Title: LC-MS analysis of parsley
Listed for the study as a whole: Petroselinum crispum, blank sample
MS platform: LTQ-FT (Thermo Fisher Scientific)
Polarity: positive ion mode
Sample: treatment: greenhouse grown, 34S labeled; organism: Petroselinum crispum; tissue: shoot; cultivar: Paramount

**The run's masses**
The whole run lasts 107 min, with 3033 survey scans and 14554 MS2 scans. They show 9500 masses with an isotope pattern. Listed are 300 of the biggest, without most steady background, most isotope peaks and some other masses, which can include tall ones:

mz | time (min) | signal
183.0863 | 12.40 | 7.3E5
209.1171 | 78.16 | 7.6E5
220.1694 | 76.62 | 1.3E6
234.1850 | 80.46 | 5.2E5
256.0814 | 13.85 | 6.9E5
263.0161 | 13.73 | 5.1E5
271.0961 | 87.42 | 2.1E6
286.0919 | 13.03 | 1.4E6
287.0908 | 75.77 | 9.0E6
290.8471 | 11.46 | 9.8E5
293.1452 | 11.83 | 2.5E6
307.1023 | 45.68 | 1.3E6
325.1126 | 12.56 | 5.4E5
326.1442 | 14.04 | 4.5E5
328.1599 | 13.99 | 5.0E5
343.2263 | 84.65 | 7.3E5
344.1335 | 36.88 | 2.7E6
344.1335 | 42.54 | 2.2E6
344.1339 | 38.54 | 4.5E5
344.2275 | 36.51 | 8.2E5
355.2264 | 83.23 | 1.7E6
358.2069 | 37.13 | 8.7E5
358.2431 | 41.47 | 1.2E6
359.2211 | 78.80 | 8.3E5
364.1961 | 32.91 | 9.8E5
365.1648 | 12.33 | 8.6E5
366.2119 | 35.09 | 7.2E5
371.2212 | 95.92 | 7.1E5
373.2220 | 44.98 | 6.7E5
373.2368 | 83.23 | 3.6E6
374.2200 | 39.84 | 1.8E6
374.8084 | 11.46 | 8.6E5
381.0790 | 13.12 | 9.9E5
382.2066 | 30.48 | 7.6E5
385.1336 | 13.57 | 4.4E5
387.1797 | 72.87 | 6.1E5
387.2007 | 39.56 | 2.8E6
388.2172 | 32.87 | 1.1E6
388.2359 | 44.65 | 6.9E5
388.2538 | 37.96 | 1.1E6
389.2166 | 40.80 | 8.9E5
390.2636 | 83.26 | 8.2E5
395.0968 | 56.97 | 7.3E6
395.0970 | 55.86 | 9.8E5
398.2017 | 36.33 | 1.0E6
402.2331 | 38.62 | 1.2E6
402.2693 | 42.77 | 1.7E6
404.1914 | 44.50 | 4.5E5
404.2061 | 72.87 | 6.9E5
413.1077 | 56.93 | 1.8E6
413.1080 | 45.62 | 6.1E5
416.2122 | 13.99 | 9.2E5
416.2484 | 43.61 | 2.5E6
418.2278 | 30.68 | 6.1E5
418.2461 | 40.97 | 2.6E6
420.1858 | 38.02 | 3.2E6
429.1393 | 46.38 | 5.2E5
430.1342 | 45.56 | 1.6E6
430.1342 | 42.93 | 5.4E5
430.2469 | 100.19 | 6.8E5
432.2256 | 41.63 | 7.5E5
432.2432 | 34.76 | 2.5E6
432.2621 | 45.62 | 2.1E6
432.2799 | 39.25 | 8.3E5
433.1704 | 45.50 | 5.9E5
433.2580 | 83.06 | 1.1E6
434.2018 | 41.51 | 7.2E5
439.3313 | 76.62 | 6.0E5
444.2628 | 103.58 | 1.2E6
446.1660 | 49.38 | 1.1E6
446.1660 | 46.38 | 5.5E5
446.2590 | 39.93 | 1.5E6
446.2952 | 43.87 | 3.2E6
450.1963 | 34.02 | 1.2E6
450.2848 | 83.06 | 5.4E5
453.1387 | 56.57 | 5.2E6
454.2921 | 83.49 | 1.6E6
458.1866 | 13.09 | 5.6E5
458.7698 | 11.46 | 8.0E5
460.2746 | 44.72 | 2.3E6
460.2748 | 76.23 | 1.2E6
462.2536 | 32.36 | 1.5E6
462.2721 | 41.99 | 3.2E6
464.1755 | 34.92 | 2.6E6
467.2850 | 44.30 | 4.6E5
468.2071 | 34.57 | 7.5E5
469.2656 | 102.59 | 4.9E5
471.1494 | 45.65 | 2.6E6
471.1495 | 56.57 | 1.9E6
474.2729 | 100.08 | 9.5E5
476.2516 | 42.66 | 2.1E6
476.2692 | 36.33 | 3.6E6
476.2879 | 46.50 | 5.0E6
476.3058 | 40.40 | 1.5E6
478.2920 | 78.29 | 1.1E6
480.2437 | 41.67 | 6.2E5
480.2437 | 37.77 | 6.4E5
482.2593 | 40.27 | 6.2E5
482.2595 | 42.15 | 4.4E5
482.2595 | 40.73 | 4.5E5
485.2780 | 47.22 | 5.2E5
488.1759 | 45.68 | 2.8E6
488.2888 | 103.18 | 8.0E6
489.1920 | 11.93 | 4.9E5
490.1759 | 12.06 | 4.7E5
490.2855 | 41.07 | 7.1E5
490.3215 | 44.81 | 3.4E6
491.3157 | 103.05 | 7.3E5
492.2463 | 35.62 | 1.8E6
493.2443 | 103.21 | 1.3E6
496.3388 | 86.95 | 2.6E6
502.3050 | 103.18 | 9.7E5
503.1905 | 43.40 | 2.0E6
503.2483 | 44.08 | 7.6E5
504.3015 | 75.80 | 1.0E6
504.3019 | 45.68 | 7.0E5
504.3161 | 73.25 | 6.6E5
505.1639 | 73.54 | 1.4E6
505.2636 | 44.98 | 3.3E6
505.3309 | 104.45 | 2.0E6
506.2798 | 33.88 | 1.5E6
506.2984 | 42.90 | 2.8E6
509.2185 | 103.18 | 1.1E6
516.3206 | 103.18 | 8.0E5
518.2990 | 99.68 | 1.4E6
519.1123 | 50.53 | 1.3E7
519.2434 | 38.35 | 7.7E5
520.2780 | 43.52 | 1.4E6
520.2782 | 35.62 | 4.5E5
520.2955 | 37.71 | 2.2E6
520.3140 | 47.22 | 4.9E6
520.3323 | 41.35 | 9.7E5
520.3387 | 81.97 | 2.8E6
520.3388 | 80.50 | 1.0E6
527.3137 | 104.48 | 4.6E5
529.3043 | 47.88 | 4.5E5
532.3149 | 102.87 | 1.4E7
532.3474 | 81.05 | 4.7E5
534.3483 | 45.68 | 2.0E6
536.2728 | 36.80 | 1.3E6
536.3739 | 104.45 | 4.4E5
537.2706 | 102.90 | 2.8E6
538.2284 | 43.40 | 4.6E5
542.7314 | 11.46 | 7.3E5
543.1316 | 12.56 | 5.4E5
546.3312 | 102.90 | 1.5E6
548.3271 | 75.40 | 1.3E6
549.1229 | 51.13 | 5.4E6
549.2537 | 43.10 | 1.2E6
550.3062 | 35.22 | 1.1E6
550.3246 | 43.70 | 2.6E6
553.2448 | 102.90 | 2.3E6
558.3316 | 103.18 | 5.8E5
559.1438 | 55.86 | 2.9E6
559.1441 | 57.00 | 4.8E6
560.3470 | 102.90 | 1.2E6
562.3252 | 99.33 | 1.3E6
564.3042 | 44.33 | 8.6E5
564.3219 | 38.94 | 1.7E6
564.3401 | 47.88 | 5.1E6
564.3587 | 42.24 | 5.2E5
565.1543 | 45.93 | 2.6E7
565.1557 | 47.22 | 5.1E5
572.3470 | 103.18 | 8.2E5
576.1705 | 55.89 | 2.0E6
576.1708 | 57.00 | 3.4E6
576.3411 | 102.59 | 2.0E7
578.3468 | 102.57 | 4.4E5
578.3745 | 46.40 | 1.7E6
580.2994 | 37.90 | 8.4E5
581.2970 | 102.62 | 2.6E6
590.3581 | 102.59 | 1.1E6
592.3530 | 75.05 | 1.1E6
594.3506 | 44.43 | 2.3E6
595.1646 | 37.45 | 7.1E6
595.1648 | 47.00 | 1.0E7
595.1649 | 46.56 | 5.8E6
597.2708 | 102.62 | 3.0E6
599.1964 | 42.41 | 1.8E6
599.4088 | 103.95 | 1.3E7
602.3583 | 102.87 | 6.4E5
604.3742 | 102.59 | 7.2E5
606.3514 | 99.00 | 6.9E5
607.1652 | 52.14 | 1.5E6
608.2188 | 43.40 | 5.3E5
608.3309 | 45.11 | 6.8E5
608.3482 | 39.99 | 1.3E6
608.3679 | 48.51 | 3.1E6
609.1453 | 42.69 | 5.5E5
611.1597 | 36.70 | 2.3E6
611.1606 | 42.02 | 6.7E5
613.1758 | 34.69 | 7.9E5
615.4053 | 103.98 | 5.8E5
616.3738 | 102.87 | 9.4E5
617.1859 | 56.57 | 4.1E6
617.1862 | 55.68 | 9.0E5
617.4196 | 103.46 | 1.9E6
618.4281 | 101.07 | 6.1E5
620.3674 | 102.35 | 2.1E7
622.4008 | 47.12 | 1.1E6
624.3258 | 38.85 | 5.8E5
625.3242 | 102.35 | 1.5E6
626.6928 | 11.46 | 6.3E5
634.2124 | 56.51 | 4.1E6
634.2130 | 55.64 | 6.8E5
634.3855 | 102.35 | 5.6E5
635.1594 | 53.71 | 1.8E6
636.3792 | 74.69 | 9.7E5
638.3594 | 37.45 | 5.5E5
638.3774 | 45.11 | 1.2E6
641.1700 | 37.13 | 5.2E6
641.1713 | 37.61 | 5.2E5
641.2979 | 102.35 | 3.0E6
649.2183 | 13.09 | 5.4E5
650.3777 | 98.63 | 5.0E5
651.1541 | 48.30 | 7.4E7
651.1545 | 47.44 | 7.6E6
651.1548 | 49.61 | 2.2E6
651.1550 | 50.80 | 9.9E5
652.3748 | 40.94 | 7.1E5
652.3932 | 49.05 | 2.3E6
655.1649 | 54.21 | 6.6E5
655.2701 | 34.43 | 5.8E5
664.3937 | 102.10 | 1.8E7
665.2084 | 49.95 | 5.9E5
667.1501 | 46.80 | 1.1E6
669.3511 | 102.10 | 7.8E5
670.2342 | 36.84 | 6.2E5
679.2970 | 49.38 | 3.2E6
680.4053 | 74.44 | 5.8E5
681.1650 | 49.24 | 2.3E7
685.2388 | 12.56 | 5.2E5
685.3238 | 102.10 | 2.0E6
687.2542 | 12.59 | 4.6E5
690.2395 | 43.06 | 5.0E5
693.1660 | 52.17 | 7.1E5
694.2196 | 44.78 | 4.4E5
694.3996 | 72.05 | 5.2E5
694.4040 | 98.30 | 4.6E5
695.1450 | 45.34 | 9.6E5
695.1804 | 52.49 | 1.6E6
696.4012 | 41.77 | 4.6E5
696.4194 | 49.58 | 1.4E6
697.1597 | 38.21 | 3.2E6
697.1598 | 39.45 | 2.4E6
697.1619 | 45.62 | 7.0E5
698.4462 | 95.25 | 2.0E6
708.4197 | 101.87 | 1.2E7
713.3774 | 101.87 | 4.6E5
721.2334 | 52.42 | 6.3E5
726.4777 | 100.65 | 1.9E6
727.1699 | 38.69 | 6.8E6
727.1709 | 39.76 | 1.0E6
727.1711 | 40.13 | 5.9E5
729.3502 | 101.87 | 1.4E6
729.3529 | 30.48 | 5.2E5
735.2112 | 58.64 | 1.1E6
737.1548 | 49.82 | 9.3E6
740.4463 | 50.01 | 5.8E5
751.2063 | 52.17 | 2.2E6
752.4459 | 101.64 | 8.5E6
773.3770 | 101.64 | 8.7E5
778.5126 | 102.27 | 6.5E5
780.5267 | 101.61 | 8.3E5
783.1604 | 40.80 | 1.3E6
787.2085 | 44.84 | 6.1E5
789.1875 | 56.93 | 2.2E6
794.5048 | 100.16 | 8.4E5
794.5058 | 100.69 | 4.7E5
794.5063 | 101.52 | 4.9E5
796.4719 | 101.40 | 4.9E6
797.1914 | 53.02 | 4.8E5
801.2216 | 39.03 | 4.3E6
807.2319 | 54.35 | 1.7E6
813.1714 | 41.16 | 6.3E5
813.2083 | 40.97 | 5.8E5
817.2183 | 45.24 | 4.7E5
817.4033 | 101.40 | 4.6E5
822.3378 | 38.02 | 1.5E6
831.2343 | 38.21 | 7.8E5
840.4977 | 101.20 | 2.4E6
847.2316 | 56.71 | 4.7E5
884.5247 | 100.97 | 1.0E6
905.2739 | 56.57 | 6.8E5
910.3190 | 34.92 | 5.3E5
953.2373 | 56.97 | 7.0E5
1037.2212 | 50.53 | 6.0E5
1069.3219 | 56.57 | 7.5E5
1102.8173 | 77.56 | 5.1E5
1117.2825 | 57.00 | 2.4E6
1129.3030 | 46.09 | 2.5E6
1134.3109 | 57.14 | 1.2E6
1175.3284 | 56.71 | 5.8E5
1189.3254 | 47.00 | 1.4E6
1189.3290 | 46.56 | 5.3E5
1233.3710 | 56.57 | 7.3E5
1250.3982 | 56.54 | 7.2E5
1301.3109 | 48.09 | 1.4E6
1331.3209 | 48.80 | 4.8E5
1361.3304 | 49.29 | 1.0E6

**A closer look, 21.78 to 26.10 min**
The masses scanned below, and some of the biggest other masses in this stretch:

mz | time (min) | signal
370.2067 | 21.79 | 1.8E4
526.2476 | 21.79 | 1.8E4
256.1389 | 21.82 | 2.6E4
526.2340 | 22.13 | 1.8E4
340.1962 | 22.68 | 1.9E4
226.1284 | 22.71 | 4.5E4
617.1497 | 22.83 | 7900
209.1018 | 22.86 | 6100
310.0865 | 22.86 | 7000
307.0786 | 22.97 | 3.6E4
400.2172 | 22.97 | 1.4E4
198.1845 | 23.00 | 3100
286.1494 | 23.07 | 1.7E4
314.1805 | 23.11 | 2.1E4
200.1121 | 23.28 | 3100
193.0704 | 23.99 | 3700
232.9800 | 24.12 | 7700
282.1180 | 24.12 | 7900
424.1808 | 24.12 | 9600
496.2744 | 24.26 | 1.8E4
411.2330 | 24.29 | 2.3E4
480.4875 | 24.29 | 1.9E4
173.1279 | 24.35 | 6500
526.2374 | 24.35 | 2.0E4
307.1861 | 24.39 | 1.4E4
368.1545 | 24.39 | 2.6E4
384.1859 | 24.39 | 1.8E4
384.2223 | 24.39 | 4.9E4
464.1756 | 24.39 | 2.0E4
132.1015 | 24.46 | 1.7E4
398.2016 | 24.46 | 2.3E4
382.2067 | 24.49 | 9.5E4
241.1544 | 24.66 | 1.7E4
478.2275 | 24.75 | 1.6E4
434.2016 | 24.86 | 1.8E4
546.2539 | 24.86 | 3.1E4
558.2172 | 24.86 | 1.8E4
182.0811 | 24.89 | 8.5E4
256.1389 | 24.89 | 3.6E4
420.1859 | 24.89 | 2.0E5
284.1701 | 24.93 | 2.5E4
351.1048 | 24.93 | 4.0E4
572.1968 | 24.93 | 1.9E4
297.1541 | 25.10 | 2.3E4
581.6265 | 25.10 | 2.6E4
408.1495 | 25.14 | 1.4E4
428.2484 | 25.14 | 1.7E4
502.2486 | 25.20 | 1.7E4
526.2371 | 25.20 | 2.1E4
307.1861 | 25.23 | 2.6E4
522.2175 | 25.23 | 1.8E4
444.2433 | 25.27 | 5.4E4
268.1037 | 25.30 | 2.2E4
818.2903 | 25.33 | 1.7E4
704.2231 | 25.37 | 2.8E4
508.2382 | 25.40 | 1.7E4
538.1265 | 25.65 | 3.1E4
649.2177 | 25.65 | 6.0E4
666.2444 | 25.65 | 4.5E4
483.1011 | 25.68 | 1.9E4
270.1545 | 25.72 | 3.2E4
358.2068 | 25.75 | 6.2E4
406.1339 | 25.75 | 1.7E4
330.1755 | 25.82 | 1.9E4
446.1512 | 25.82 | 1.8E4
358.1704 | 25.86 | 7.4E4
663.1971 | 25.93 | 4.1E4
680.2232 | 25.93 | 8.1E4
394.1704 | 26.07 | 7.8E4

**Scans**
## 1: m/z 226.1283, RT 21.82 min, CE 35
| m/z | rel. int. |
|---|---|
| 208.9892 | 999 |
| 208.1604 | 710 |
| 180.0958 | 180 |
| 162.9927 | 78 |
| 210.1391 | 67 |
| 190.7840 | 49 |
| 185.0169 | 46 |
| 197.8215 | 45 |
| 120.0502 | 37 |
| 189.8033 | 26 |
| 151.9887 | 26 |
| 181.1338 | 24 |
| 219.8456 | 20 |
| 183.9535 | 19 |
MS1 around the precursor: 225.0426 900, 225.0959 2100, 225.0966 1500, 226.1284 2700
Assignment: Best ion formula, uncertain: C8H20NO6+. Another ion of the same compound would help confirm this. Some main peaks are unassigned, so the spectrum may be mixed.

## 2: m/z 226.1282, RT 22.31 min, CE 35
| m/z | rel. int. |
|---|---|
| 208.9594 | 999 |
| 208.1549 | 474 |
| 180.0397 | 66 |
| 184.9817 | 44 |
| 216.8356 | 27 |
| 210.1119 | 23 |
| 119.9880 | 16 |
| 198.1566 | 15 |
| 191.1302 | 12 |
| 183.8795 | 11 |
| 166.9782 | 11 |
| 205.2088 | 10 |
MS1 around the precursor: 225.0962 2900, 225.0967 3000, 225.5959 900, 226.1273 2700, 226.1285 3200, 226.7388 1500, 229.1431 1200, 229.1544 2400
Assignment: Best ion formula, uncertain: C8H20NO6+. A better scan would help confirm this. Some main peaks are unassigned, so the spectrum may be mixed. The spectrum may be mixed.

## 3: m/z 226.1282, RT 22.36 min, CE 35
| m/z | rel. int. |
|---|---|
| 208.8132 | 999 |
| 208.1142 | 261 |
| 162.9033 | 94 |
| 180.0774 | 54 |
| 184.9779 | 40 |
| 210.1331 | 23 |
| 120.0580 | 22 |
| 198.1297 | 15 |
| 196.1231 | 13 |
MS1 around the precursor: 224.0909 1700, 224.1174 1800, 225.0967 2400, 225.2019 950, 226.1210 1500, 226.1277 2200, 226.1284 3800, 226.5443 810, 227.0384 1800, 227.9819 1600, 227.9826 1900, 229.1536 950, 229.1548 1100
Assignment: Best ion formula, uncertain: C8H20NO6+. A better scan would help confirm this. Some main peaks are unassigned, so the spectrum may be mixed. The spectrum may be mixed.

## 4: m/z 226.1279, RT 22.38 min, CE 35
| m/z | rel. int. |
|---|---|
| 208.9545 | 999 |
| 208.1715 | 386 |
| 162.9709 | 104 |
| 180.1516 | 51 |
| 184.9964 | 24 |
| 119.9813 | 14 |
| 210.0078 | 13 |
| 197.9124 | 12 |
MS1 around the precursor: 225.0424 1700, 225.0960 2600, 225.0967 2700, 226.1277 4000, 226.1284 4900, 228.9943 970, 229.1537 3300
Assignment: Best ion formula, uncertain: C8H20NO6+. A better scan would help confirm this. Some main peaks are unassigned, so the spectrum may be mixed.

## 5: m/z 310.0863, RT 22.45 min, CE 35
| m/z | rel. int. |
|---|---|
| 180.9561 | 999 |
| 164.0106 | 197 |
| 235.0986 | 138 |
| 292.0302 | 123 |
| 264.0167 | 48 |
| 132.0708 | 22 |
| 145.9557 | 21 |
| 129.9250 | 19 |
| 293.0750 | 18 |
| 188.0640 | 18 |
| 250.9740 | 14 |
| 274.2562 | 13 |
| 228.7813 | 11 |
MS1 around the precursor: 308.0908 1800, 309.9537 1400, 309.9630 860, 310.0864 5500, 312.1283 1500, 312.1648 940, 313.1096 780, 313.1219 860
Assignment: Best ion formula, uncertain: C13H16N3O4S+. A better scan would help confirm this. Some main peaks are unassigned, so the spectrum may be mixed.

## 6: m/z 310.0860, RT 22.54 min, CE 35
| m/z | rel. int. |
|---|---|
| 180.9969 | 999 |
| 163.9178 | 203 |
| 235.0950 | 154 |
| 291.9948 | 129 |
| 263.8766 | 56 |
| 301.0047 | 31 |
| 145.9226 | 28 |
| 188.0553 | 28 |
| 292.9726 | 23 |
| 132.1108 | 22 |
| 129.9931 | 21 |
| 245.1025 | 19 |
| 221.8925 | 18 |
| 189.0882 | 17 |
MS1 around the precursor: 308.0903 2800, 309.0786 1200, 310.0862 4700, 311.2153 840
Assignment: Best ion formula, uncertain: C13H16N3O4S+. A better scan would help confirm this.

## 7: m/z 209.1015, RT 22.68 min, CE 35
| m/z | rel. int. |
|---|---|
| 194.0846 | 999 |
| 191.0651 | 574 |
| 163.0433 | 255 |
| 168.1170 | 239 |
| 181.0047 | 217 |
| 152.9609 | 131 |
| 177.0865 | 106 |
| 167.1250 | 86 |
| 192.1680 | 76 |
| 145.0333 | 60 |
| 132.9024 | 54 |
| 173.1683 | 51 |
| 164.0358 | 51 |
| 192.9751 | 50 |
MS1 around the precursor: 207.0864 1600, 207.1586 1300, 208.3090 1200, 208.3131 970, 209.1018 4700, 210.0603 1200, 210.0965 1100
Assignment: Best ion formula, uncertain: C8H17O6+. A better scan would help confirm this. Some main peaks are unassigned, so the spectrum may be mixed.

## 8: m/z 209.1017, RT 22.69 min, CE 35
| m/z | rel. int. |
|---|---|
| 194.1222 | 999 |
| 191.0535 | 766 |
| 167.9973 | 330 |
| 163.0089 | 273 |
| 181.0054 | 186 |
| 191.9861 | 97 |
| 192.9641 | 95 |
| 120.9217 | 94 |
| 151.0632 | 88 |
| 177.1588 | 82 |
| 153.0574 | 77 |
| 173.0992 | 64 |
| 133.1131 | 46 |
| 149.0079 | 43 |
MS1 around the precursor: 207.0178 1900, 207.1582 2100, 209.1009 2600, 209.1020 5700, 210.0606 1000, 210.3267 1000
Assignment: Best ion formula, uncertain: C8H17O6+. A better scan would help confirm this. Some main peaks are unassigned, so the spectrum may be mixed.

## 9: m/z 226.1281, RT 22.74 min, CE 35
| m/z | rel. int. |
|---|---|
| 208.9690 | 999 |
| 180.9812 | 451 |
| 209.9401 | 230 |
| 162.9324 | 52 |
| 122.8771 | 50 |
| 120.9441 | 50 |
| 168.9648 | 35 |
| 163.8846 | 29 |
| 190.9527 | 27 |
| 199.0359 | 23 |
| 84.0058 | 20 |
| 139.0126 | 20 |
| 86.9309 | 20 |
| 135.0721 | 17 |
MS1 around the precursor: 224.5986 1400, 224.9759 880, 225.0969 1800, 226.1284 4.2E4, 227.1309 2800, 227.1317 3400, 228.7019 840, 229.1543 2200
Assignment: Best ion formula, uncertain: C8H20NO6+. Another ion of the same compound would help confirm this. Some main peaks are unassigned, so the spectrum may be mixed.

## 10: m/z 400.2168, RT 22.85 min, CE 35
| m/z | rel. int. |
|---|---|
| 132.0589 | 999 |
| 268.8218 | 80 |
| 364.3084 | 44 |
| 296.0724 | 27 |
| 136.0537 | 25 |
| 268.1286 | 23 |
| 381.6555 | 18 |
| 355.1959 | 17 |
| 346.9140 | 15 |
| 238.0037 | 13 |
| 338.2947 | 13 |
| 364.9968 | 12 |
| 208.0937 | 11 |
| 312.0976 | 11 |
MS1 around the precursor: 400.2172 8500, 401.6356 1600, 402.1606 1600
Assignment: No formula scored well. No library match.

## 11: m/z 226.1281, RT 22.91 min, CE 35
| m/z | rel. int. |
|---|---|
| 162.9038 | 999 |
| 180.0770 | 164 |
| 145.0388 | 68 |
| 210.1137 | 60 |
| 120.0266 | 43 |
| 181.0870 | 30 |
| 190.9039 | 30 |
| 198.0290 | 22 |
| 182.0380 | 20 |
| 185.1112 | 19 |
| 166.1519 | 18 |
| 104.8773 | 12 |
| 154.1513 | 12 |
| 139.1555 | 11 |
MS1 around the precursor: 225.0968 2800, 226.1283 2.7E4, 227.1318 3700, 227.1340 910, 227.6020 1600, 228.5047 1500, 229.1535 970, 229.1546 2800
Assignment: Best ion formula, uncertain: C8H20NO6+. Another ion of the same compound would help confirm this. Some main peaks are unassigned, so the spectrum may be mixed.

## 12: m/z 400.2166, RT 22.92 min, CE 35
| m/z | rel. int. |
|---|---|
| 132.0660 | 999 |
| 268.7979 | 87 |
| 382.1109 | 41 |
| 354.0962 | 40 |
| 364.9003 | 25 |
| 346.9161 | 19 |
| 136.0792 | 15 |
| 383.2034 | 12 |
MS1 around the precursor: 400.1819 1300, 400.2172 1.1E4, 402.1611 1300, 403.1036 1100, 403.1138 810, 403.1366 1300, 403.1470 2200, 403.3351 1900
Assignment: Ranked ion formulas (unconfirmed): C16H34NO10+, score 0.13. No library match.

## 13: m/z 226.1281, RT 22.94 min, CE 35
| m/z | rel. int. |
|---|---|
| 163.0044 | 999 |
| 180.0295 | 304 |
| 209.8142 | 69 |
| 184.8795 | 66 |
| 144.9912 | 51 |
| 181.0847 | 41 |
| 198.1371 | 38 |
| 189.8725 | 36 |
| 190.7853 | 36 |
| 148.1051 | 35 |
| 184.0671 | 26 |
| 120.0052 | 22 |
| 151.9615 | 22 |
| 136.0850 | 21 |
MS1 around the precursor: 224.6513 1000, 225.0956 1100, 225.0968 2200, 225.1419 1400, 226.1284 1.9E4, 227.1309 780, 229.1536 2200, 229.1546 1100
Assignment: Best ion formula, uncertain: C8H20NO6+. Another ion of the same compound would help confirm this. Some main peaks are unassigned, so the spectrum may be mixed.

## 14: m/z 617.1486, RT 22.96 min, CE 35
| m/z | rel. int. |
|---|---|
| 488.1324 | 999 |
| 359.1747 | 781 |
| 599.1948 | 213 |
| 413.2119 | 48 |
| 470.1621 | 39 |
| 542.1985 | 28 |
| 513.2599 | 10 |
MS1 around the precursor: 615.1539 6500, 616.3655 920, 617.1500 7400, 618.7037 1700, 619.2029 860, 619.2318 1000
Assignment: Ranked ion formulas (unconfirmed): C28H34NaO10S2+, score 0.25. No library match.

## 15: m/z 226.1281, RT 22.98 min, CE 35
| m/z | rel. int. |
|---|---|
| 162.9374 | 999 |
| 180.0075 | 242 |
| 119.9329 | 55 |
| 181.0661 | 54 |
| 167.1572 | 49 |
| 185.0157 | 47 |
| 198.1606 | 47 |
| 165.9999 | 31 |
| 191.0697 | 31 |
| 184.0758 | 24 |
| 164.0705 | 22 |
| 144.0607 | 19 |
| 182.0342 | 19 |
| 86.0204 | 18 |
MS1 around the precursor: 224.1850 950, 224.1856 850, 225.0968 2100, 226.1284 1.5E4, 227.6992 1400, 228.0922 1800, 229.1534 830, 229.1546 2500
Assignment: Best ion formula, uncertain: C8H20NO6+. Another ion of the same compound would help confirm this. Some main peaks are unassigned, so the spectrum may be mixed.

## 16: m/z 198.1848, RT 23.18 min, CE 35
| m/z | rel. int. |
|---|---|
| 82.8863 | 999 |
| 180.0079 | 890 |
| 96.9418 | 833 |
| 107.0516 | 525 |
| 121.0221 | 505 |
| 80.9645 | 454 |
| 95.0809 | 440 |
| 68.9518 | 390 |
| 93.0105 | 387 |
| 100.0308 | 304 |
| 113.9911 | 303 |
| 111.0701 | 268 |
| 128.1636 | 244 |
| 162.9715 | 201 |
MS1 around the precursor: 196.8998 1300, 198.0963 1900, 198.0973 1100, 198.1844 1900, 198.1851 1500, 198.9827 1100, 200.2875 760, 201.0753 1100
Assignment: Best ion formula, uncertain: C12H24NO+. Some main peaks are unassigned, so the spectrum may be mixed. The spectrum may be mixed.

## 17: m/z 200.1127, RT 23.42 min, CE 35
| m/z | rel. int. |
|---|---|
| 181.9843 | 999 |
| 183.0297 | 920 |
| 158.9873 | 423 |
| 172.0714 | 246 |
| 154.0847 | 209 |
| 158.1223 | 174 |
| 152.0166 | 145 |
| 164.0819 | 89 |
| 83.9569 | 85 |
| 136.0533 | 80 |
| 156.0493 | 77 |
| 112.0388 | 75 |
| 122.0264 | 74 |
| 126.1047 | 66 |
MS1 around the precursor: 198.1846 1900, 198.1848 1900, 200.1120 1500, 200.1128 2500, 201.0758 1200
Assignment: No formula scored well. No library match.

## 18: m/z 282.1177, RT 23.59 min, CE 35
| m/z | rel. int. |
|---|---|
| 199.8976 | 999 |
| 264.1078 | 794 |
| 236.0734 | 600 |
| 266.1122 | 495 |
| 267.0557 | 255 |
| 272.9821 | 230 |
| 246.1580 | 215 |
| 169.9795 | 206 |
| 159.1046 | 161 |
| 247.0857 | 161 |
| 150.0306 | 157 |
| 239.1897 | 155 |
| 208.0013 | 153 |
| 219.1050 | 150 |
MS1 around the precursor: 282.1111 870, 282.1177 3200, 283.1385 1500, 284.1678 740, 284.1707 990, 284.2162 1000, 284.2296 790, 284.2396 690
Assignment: Precursor loses H2O to 264.1078. No formula scored well. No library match.

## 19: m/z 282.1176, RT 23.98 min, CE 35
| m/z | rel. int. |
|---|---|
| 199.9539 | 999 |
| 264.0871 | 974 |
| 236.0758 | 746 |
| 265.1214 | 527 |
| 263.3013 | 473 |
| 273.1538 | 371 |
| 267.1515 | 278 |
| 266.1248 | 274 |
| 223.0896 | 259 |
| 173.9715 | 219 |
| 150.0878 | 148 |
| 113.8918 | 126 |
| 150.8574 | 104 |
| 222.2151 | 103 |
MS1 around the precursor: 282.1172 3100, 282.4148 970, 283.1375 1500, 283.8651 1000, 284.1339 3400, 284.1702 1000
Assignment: Precursor loses C2H6O to 236.0758. No formula scored well. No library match.

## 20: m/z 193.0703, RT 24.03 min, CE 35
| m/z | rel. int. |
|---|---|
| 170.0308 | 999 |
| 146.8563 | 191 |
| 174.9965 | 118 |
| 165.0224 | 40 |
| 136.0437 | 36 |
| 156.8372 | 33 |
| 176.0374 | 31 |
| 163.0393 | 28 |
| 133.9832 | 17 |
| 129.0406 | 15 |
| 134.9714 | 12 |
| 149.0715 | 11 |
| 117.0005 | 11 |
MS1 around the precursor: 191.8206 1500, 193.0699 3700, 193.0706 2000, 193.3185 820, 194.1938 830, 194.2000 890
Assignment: Best ion formula, uncertain: C7H13O6+. A better scan would help confirm this. Some main peaks are unassigned, so the spectrum may be mixed.

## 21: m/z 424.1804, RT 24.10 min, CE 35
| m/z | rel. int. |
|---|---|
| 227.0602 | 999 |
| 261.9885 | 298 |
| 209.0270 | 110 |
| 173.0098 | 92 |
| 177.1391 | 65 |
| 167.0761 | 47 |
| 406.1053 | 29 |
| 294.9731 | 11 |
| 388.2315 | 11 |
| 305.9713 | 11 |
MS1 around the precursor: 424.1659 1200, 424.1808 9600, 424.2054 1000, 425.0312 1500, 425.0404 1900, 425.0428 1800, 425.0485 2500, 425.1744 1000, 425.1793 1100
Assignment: No formula scored well. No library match.

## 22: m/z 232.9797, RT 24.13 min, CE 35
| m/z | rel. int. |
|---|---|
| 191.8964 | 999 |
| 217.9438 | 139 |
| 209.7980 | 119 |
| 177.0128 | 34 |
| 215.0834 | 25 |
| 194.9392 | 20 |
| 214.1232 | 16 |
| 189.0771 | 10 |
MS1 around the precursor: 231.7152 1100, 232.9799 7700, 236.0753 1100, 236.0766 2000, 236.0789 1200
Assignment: Reads as inorganic or metal-containing ion. Confidence 0.80.

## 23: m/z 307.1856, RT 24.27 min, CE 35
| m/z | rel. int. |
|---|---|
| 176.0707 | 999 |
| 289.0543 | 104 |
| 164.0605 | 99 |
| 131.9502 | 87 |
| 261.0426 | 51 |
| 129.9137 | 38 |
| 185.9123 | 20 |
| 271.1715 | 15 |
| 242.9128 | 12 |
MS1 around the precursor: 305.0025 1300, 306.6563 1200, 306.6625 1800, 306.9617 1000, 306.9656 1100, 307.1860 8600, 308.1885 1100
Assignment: Ranked ion formulas (unconfirmed): C13H27N2O6+, score 0.17. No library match.

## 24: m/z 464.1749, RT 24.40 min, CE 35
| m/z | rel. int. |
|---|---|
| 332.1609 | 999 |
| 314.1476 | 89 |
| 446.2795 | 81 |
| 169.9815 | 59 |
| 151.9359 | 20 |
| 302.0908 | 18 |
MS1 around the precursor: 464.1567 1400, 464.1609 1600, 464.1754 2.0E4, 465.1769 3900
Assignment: No formula scored well. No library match.

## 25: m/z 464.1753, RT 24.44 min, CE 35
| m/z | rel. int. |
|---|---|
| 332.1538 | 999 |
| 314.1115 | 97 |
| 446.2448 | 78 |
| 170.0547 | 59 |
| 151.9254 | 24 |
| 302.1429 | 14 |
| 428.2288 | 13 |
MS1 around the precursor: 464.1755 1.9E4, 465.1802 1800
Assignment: No formula scored well. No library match.

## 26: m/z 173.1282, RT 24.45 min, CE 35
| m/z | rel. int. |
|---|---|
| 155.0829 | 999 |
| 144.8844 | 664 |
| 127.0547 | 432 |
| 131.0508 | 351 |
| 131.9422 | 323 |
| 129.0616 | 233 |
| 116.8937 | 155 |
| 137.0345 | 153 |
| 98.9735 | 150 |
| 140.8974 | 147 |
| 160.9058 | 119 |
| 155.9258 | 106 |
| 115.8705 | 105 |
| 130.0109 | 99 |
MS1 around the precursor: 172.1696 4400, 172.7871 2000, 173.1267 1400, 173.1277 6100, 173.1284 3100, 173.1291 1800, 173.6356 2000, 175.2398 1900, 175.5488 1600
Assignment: Best ion formula, uncertain: C8H17N2O2+. Some main peaks are unassigned, so the spectrum may be mixed. The spectrum may be mixed.

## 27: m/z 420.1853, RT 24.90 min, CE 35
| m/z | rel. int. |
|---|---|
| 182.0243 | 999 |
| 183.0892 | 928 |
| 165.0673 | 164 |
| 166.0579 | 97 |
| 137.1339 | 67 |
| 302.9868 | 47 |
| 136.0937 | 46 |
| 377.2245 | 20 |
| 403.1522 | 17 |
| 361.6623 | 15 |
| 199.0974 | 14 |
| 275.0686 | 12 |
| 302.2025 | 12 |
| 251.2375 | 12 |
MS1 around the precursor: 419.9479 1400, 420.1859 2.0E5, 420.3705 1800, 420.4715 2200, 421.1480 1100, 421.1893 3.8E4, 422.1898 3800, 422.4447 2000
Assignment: No formula scored well. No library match.

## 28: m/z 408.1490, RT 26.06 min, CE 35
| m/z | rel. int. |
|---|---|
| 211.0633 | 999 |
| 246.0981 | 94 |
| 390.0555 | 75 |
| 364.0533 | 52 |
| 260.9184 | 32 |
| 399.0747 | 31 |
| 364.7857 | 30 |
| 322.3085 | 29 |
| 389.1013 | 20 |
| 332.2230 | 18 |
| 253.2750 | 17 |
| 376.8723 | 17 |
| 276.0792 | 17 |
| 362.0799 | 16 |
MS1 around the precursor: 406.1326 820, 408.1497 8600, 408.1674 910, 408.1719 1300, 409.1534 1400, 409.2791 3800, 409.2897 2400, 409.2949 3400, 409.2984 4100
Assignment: Ranked ion formulas (unconfirmed): C16H26NO11+, score 0.17. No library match.

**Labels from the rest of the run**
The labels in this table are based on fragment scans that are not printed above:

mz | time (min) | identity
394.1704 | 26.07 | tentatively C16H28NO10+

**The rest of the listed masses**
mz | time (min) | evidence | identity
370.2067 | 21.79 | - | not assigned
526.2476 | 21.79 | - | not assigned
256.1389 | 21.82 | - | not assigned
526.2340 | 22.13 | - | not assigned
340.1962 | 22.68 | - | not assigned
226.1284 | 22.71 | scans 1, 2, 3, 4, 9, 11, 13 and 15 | tentatively C8H20NO6+ (the spectrum may be mixed)
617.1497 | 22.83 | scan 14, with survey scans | probably an isotope peak of 615.1537
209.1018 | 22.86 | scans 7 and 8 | tentatively C8H17O6+ (the spectrum may be mixed)
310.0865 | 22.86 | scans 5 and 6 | tentatively C13H16N3O4S+ (the spectrum may be mixed)
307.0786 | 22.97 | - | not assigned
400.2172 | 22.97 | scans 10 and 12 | not assigned
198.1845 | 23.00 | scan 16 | tentatively C12H24NO+ (the spectrum may be mixed)
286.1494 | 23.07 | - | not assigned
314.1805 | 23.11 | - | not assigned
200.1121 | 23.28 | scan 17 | not assigned
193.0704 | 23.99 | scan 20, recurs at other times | tentatively C7H13O6+ (the spectrum may be mixed) (perhaps background, or a peak's tail)
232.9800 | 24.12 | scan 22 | probably an inorganic or metal-containing ion
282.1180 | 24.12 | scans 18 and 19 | not assigned
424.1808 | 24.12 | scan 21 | not assigned
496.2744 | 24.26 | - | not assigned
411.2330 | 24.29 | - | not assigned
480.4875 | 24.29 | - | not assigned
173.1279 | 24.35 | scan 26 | tentatively C8H17N2O2+ (the spectrum may be mixed)
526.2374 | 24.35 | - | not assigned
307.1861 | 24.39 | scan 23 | not assigned
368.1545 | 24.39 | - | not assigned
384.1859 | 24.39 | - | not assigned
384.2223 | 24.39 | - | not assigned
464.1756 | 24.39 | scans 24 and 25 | not assigned
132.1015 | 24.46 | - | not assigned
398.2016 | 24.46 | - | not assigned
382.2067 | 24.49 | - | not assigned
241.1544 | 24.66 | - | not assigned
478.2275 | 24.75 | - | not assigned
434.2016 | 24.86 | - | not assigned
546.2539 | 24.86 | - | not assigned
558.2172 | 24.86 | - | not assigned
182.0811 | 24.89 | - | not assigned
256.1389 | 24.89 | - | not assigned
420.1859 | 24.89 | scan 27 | not assigned
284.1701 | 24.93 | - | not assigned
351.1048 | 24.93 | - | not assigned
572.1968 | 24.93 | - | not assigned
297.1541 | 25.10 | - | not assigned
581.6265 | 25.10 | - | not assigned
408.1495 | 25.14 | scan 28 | not assigned
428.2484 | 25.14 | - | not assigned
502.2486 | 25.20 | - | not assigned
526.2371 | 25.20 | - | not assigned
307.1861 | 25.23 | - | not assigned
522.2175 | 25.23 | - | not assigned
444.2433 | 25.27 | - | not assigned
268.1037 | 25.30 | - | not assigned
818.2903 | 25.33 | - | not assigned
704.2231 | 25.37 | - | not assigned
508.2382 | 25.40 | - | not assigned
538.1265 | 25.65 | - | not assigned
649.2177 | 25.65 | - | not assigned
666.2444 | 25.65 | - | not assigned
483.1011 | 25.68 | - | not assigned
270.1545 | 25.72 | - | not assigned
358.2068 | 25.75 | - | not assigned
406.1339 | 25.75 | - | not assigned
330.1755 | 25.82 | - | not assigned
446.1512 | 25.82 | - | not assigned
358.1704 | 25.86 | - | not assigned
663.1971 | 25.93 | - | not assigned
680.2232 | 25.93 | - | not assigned